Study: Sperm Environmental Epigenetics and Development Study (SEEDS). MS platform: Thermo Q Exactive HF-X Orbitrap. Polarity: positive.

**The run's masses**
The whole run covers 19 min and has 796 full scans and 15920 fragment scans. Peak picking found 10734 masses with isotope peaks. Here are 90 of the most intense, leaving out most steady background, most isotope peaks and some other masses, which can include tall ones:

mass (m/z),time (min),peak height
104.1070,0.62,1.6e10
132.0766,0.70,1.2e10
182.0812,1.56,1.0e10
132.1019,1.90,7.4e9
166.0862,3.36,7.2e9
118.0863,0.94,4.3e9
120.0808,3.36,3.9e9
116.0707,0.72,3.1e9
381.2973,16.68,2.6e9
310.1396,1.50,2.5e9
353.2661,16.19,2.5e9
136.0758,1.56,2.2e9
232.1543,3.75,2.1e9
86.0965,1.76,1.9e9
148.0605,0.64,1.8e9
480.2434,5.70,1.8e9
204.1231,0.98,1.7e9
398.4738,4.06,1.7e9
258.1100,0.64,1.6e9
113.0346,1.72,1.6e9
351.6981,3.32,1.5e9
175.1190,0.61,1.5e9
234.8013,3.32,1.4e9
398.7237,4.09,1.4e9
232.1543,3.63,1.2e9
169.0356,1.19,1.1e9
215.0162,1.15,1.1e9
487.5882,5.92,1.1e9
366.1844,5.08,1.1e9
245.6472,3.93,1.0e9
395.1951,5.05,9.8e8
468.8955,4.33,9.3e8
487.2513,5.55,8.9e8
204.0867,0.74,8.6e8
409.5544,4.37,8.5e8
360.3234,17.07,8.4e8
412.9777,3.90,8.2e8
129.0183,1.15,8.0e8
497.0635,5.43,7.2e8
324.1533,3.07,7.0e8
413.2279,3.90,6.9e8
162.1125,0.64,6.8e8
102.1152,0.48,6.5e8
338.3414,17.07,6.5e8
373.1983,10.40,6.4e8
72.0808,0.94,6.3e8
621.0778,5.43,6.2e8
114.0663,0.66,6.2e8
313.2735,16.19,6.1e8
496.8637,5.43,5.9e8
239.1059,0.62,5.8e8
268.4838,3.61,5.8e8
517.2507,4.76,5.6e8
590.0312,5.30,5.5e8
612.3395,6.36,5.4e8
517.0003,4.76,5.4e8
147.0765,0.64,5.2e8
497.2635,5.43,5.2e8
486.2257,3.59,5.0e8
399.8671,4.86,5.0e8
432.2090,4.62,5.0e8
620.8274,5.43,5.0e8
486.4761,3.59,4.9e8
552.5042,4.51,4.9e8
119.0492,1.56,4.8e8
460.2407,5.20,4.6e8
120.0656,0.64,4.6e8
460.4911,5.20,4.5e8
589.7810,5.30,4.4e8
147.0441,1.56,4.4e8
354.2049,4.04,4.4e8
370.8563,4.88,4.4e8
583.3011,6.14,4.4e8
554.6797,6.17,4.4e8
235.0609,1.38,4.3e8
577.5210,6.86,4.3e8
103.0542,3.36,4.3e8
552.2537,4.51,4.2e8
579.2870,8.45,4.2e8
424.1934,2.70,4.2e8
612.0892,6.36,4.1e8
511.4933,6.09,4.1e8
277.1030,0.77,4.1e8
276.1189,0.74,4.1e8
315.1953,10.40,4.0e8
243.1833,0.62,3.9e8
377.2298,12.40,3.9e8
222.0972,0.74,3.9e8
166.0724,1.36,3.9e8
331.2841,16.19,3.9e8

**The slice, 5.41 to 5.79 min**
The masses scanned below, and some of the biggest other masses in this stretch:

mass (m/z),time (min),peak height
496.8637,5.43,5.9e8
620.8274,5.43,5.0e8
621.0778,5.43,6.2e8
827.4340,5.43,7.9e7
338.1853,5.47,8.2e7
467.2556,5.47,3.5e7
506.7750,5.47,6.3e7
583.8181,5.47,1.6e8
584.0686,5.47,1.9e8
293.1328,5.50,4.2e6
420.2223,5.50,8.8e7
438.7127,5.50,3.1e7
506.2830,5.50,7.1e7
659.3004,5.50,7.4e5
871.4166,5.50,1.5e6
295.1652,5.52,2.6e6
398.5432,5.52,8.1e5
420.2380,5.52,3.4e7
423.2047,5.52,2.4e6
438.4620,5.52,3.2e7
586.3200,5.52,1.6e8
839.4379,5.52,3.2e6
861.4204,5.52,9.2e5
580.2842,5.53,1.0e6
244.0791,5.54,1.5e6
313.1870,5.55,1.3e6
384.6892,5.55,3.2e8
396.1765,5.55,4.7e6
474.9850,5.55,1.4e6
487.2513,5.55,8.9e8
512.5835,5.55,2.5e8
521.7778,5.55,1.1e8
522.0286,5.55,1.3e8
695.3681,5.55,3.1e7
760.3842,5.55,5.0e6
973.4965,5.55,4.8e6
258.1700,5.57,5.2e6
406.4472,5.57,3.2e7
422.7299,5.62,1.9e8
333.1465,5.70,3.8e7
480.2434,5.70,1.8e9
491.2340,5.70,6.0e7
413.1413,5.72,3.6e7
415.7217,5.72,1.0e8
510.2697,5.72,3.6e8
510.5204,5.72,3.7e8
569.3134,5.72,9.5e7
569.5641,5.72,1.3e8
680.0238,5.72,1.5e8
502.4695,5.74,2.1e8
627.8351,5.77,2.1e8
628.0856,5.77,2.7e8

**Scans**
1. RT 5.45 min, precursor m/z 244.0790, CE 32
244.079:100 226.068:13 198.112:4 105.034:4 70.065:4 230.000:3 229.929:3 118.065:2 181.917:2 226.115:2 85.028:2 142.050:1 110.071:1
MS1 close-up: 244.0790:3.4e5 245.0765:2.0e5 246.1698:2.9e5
Ion C8H15NNaO6+, likely [M+Na]+ of C8H15NO6; structure open. Estimated probability 0.93. Class: Organooxygen compounds. This scan alone may not settle the call.
Annotated peaks: 244.079 = C8H15NNaO6+ precursor; 226.068 = C8H13NNaO5+; 142.050 = C6H8NO3+; 118.065 = C8H8N+; 105.034 = C7H5O+; 85.028 = C4H5O2+; 70.065 = C4H8N+

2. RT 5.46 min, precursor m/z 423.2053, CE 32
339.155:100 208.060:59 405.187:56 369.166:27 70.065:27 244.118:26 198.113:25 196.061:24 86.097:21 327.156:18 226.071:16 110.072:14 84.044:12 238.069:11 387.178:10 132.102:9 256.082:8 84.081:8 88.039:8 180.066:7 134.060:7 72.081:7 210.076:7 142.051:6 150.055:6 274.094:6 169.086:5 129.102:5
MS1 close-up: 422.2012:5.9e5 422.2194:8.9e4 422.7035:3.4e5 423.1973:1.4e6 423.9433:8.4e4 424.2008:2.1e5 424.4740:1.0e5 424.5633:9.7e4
Small ions: 169.086 C9H13O3+, 132.102 C6H14NO2+, 129.102 C6H13N2O+, 110.072 C5H8N3+, 88.039 C3H6NO2+, 86.097 C5H12N+, 84.081 C5H10N+, 84.044 C4H6NO+, 72.081 C4H10N+, 70.065 C4H8N+. Formula: undetermined. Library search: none. The spectrum may be mixed.

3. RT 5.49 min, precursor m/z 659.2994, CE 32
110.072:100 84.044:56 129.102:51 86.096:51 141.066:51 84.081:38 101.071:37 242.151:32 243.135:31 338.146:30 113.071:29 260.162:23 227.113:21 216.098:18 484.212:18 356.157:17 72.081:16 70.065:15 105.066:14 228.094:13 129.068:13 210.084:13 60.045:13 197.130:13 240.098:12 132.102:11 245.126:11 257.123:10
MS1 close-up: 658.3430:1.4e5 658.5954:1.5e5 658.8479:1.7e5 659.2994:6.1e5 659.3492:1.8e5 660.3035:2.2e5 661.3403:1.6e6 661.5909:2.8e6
Small ions: 141.066 C6H9N2O2+, 132.102 C6H14NO2+, 129.102 C6H13N2O+, 113.071 C5H9N2O+, 110.072 C5H8N3+, 105.066 C3H9N2O2+, 101.071 C4H9N2O+, 86.096 C5H12N+, 84.081 C5H10N+, 84.044 C4H6NO+, 72.081 C4H10N+, 70.065 C4H8N+, 60.045 C2H6NO+. Formula: undetermined. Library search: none.

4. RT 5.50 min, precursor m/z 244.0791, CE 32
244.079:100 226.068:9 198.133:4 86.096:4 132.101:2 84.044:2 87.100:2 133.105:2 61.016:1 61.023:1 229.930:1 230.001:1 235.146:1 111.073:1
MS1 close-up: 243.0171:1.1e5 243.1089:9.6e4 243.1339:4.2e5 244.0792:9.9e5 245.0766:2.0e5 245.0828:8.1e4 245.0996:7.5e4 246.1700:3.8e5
Ion C8H15NNaO6+, likely [M+Na]+ of C8H15NO6; structure open.

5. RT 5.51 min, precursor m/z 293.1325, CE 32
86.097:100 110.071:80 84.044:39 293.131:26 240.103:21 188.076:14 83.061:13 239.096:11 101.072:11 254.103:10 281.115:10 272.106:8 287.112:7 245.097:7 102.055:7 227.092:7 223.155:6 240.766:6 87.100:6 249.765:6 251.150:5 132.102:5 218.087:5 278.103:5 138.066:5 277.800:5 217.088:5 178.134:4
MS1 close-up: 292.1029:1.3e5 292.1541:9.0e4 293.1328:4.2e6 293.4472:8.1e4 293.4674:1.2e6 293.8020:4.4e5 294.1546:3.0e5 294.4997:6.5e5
Small ions: 132.102 C6H14NO2+, 110.071 C5H8N3+, 102.055 C4H8NO2+, 101.072 C4H9N2O+, 86.097 C5H12N+, 84.044 C4H6NO+, 83.061 C4H7N2+. Formula: undetermined. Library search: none.

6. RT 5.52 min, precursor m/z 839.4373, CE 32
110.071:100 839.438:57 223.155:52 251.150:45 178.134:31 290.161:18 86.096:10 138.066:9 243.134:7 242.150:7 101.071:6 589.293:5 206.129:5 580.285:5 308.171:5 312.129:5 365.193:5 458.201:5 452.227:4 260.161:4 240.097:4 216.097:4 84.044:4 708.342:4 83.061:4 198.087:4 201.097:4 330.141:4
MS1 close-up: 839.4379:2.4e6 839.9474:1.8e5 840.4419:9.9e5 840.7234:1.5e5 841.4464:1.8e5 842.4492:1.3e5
Ion C35H59N12O12+, likely [M+H]+ of C35H58N12O12; structure open. Estimated probability 0.81. Class: Polypeptides.
Annotated peaks: 839.438 = C35H59N12O12+ precursor; 708.342 = C29H46N11O10+; 312.129 = C11H22NO9+; 308.171 = C13H26NO7+; 251.150 = C12H19N4O2+; 243.134 = C11H19N2O4+; 242.150 = C11H20N3O3+; 223.155 = C11H19N4O+; 216.097 = C8H14N3O4+; 206.129 = C11H16N3O+; 178.134 = C10H16N3+; 138.066 = C6H8N3O+; 110.071 = C5H8N3+; 101.071 = C4H9N2O+; 86.096 = C5H12N+; 84.044 = C4H6NO+; 83.061 = C4H7N2+

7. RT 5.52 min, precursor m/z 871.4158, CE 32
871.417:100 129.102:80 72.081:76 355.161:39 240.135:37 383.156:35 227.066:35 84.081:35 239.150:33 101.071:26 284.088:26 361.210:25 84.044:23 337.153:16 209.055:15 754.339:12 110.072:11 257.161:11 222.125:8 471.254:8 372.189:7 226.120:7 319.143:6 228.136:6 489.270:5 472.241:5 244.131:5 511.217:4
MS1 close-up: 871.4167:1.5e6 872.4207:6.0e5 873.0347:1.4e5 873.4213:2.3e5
Small ions: 129.102 C6H13N2O+, 110.072 C5H8N3+, 101.071 C4H9N2O+, 84.081 C5H10N+, 84.044 C4H6NO+, 72.081 C4H10N+. Formula: undetermined. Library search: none.

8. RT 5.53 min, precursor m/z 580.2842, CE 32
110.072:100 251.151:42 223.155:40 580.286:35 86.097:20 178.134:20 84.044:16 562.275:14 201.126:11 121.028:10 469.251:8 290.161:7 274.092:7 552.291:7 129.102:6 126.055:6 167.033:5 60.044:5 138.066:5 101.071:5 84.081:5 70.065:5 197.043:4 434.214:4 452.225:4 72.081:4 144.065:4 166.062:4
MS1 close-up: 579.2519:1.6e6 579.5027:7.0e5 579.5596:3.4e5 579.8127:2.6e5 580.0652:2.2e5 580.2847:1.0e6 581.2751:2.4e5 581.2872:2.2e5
Ion C24H38N9O8+, likely [M+H]+ of C24H37N9O8; structure open. Estimated probability 0.93.
Annotated peaks: 580.286 = C24H38N9O8+ precursor; 562.275 = C24H36N9O7+; 552.291 = C23H38N9O7+; 469.251 = C19H33N8O6+; 452.225 = C19H30N7O6+; 434.214 = C19H28N7O5+; 274.092 = C11H16NO7+; 251.151 = C12H19N4O2+; 223.155 = C11H19N4O+; 201.126 = C12H15N3+•; 178.134 = C10H16N3+; 167.033 = C8H7O4+; 138.066 = C6H8N3O+; 129.102 = C6H13N2O+; 126.055 = C6H8NO2+; 121.028 = C7H5O2+; 110.072 = C5H8N3+; 101.071 = C4H9N2O+; 86.097 = C5H12N+; 84.081 = C5H10N+; 84.044 = C4H6NO+; 70.065 = C4H8N+; 60.044 = C2H6NO+

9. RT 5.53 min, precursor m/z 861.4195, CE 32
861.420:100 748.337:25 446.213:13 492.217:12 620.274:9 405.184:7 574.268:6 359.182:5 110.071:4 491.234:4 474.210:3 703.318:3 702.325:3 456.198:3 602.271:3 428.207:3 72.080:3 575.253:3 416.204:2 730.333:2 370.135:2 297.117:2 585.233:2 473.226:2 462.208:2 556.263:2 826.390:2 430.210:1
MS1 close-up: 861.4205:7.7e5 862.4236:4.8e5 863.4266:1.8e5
Comes out with scan 6, and together they fit one molecule, C35H58N12O12, as [M+H]+ there and [M+Na]+ here. So this ion is probably C35H58N12NaO12+.
Annotated peaks: 861.420 = C35H58N12NaO12+ precursor; 110.071 = C5H8N3+; 72.080 = C4H10N+

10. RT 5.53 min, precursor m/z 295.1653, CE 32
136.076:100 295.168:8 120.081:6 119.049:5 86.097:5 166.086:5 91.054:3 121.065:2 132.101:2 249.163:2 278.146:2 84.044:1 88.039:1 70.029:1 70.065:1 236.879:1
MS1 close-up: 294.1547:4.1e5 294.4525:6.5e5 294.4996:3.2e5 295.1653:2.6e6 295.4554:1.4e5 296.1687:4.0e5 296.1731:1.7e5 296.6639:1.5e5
[M+H]+, C15H22N2O4, CC(C)CC(NC(=O)C(N)Cc1ccc(O)cc1)C(=O)O, H-Tyr-Leu-OH [level 2] The spectrum does not separate it from H-Tyr-Ile-OH (CCC(C)C(NC(=O)C(N)Cc1ccc(O)cc1)C(=O)O).
Annotated peaks: 295.168 = C15H23N2O4+ precursor; 166.086 = C9H12NO2+; 136.076 = C8H10NO+; 132.101 = C6H14NO2+; 121.065 = C8H9O+; 120.081 = C8H10N+; 119.049 = C8H7O+; 91.054 = C7H7+; 86.097 = C5H12N+; 84.044 = C4H6NO+; 70.065 = C4H8N+

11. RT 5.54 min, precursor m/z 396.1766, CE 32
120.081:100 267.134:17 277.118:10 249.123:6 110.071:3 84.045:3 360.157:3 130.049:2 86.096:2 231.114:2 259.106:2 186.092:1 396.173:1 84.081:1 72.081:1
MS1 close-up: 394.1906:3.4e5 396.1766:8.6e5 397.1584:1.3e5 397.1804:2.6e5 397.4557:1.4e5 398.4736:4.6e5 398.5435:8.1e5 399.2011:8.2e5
Tentatively Phe-Glu-Thr, CC(O)C(NC(=O)C(CCC(=O)O)NC(=O)C(N)Cc1ccccc1)C(=O)O or a related isomer (C18H25N3O7, [M+H]+). Estimated probability 0.51.
Annotated peaks: 396.173 = C18H26N3O7+ precursor; 277.118 = C14H17N2O4+; 267.134 = C13H19N2O4+; 249.123 = C13H17N2O3+; 120.081 = C8H10N+

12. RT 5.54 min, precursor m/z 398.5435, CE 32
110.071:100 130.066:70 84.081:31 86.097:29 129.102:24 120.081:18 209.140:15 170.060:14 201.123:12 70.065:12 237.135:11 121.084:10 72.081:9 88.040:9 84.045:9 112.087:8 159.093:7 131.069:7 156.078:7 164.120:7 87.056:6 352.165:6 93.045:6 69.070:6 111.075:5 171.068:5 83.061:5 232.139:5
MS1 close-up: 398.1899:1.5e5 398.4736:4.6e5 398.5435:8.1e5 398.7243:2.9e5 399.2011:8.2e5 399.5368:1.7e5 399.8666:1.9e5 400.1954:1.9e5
Small ions: 130.066 C9H8N+, 129.102 C6H13N2O+, 120.081 C8H10N+, 112.087 C5H10N3+, 110.071 C5H8N3+, 93.045 C5H5N2+, 88.040 C3H6NO2+, 87.056 C3H7N2O+, 86.097 C5H12N+, 84.081 C5H10N+, 84.045 C4H6NO+, 72.081 C4H10N+, 70.065 C4H8N+, 69.070 C5H9+. Formula: undetermined. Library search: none. The spectrum may be mixed.

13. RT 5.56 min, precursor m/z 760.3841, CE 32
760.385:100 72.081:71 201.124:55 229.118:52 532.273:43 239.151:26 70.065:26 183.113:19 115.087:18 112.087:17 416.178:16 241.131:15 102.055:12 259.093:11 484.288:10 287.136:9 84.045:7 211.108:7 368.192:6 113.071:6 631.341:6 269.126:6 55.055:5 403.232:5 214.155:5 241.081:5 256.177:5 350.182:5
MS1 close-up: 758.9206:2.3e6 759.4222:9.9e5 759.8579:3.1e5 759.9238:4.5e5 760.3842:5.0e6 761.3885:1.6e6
Ion C31H54N9O13+, likely [M+H]+ of C31H53N9O13; structure open. Estimated probability 0.99.
Annotated peaks: 760.385 = C31H54N9O13+ precursor; 631.341 = C26H47N8O10+; 403.232 = C20H35O8+; 368.192 = C15H30NO9+; 256.177 = C11H22N5O2+; 241.131 = C12H19NO4+•; 241.081 = C10H13N2O5+; 239.151 = C11H19N4O2+; 229.118 = C10H17N2O4+; 214.155 = C10H20N3O2+; 211.108 = C10H15N2O3+; 201.124 = C9H17N2O3+; 183.113 = C9H15N2O2+; 115.087 = C5H11N2O+; 113.071 = C5H9N2O+; 112.087 = C5H10N3+; 102.055 = C4H8NO2+; 84.045 = C4H6NO+; 72.081 = C4H10N+; 70.065 = C4H8N+; 55.055 = C4H7+

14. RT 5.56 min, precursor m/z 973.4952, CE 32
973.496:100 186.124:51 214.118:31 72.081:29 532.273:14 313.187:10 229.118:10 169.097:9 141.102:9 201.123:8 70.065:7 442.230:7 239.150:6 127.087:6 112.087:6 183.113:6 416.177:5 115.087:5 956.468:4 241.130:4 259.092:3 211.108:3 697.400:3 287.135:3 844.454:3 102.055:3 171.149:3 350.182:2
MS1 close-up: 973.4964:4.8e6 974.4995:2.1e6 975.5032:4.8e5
Ion C40H69N12O16+, likely [M+H]+ of C40H68N12O16; structure open. Estimated probability 0.93. Class: Polypeptides.
Annotated peaks: 973.496 = C40H69N12O16+ precursor; 956.468 = C40H66N11O16+; 844.454 = C35H62N11O13+; 287.135 = C11H19N4O5+; 259.092 = C10H15N2O6+; 241.130 = C10H17N4O3+; 229.118 = C10H17N2O4+; 214.118 = C9H16N3O3+; 211.108 = C10H15N2O3+; 201.123 = C9H17N2O3+; 186.124 = C8H16N3O2+; 183.113 = C9H15N2O2+; 171.149 = C9H19N2O+; 169.097 = C8H13N2O2+; 141.102 = C7H13N2O+; 127.087 = C6H11N2O+; 115.087 = C5H11N2O+; 112.087 = C5H10N3+; 102.055 = C4H8NO2+; 72.081 = C4H10N+; 70.065 = C4H8N+

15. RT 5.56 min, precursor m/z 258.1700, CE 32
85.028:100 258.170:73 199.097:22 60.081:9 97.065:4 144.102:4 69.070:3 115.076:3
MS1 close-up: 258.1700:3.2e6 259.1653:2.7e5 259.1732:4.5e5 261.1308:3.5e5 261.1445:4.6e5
Level 3: CAR 6:1 | C13H23NO4 | [M+H]+.
Annotated peaks: 258.170 = C13H24NO4+ precursor; 199.097 = C10H15O4+; 144.102 = C7H14NO2+; 97.065 = C6H9O+; 85.028 = C4H5O2+; 60.081 = C3H10N+

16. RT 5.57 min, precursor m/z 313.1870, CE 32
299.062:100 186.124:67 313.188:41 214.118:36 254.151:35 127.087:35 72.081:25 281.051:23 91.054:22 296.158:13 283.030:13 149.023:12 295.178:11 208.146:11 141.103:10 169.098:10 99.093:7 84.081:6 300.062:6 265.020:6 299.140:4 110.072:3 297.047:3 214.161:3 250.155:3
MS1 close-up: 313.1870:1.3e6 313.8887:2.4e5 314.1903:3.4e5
Appears at about the same time as scan 14, which has this ion among its fragments, so it may be a piece formed before the scan. Without that clue: Losses from the precursor: H2O to 295.178. Small ions: 127.087 C6H11N2O+, 91.054 C7H7+, 84.081 C5H10N+, 72.081 C4H10N+. Formula: undetermined. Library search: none.

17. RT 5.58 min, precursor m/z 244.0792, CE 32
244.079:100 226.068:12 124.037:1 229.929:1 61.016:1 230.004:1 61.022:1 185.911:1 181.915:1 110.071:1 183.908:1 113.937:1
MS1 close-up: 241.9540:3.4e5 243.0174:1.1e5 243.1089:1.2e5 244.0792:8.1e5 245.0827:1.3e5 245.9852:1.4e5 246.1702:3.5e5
Ion C8H15NNaO6+, likely [M+Na]+ of C8H15NO6; structure open.

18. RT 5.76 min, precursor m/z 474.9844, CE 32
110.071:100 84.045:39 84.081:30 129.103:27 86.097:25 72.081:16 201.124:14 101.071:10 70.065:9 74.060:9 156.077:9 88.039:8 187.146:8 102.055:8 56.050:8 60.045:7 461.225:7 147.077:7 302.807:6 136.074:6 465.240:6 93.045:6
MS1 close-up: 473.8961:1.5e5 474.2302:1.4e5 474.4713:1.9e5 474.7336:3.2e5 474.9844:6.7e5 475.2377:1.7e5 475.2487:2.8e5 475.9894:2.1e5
Small ions: 156.077 C6H10N3O2+, 147.077 C5H11N2O3+, 110.071 C5H8N3+, 102.055 C4H8NO2+, 101.071 C4H9N2O+, 93.045 C5H5N2+, 88.039 C3H6NO2+, 86.097 C5H12N+, 84.081 C5H10N+, 84.045 C4H6NO+, 74.060 C3H8NO+, 72.081 C4H10N+, 70.065 C4H8N+, 60.045 C2H6NO+, 56.050 C3H6N+. Formula: undetermined. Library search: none. The spectrum may be mixed.

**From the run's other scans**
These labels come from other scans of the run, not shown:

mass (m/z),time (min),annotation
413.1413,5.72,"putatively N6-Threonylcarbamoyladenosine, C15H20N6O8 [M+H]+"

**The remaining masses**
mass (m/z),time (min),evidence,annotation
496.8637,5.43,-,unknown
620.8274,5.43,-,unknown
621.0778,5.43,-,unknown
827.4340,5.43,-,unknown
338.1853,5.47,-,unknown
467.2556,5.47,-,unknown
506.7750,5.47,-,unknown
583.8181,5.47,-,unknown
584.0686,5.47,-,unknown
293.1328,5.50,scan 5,unknown
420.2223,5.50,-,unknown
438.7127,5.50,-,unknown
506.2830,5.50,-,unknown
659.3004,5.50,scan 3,unknown
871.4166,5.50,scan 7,unknown
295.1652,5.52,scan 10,"putatively H-Tyr-Leu-OH or an isomer, C15H22N2O4 [M+H]+"
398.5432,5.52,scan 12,unknown
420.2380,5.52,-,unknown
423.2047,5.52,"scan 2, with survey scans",probably an isotope peak of 422.2014
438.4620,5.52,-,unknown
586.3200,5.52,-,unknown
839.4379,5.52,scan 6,probably C35H58N12O12 [M+H]+
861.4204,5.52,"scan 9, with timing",probably [M+Na]+ of the molecule that gives 839.4379 (C35H58N12O12)
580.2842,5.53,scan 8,probably C24H37N9O8 [M+H]+
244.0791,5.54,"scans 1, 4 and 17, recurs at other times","probably C8H15NO6 [M+Na]+ (perhaps background, or a peak's tail)"
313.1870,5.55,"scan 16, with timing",probably an in-source fragment of the molecule that gives 973.4965 (C40H68N12O16)
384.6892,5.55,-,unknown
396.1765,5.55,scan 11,"tentatively Phe-Glu-Thr or an isomer, C18H25N3O7 [M+H]+"
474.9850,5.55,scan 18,unknown
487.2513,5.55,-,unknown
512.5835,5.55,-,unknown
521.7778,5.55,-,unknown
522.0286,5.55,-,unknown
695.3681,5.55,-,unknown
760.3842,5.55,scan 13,probably C31H53N9O13 [M+H]+
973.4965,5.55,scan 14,probably C40H68N12O16 [M+H]+
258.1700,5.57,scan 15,"CAR 6:1, C13H23NO4 [M+H]+"
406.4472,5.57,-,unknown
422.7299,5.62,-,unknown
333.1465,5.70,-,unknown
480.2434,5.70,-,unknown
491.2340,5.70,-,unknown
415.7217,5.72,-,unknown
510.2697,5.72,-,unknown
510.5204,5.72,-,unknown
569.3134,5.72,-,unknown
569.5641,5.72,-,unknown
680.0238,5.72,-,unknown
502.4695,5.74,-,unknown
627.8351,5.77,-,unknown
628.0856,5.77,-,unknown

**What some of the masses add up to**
- At 5.52 min, 2 masses probably come from one molecule, C35H58N12O12: 839.4379 [M+H]+ and 861.4204 [M+Na]+.
- At 5.55 min, 2 masses probably come from one molecule, C40H68N12O16: 973.4965 [M+H]+ and 313.1870 fragment.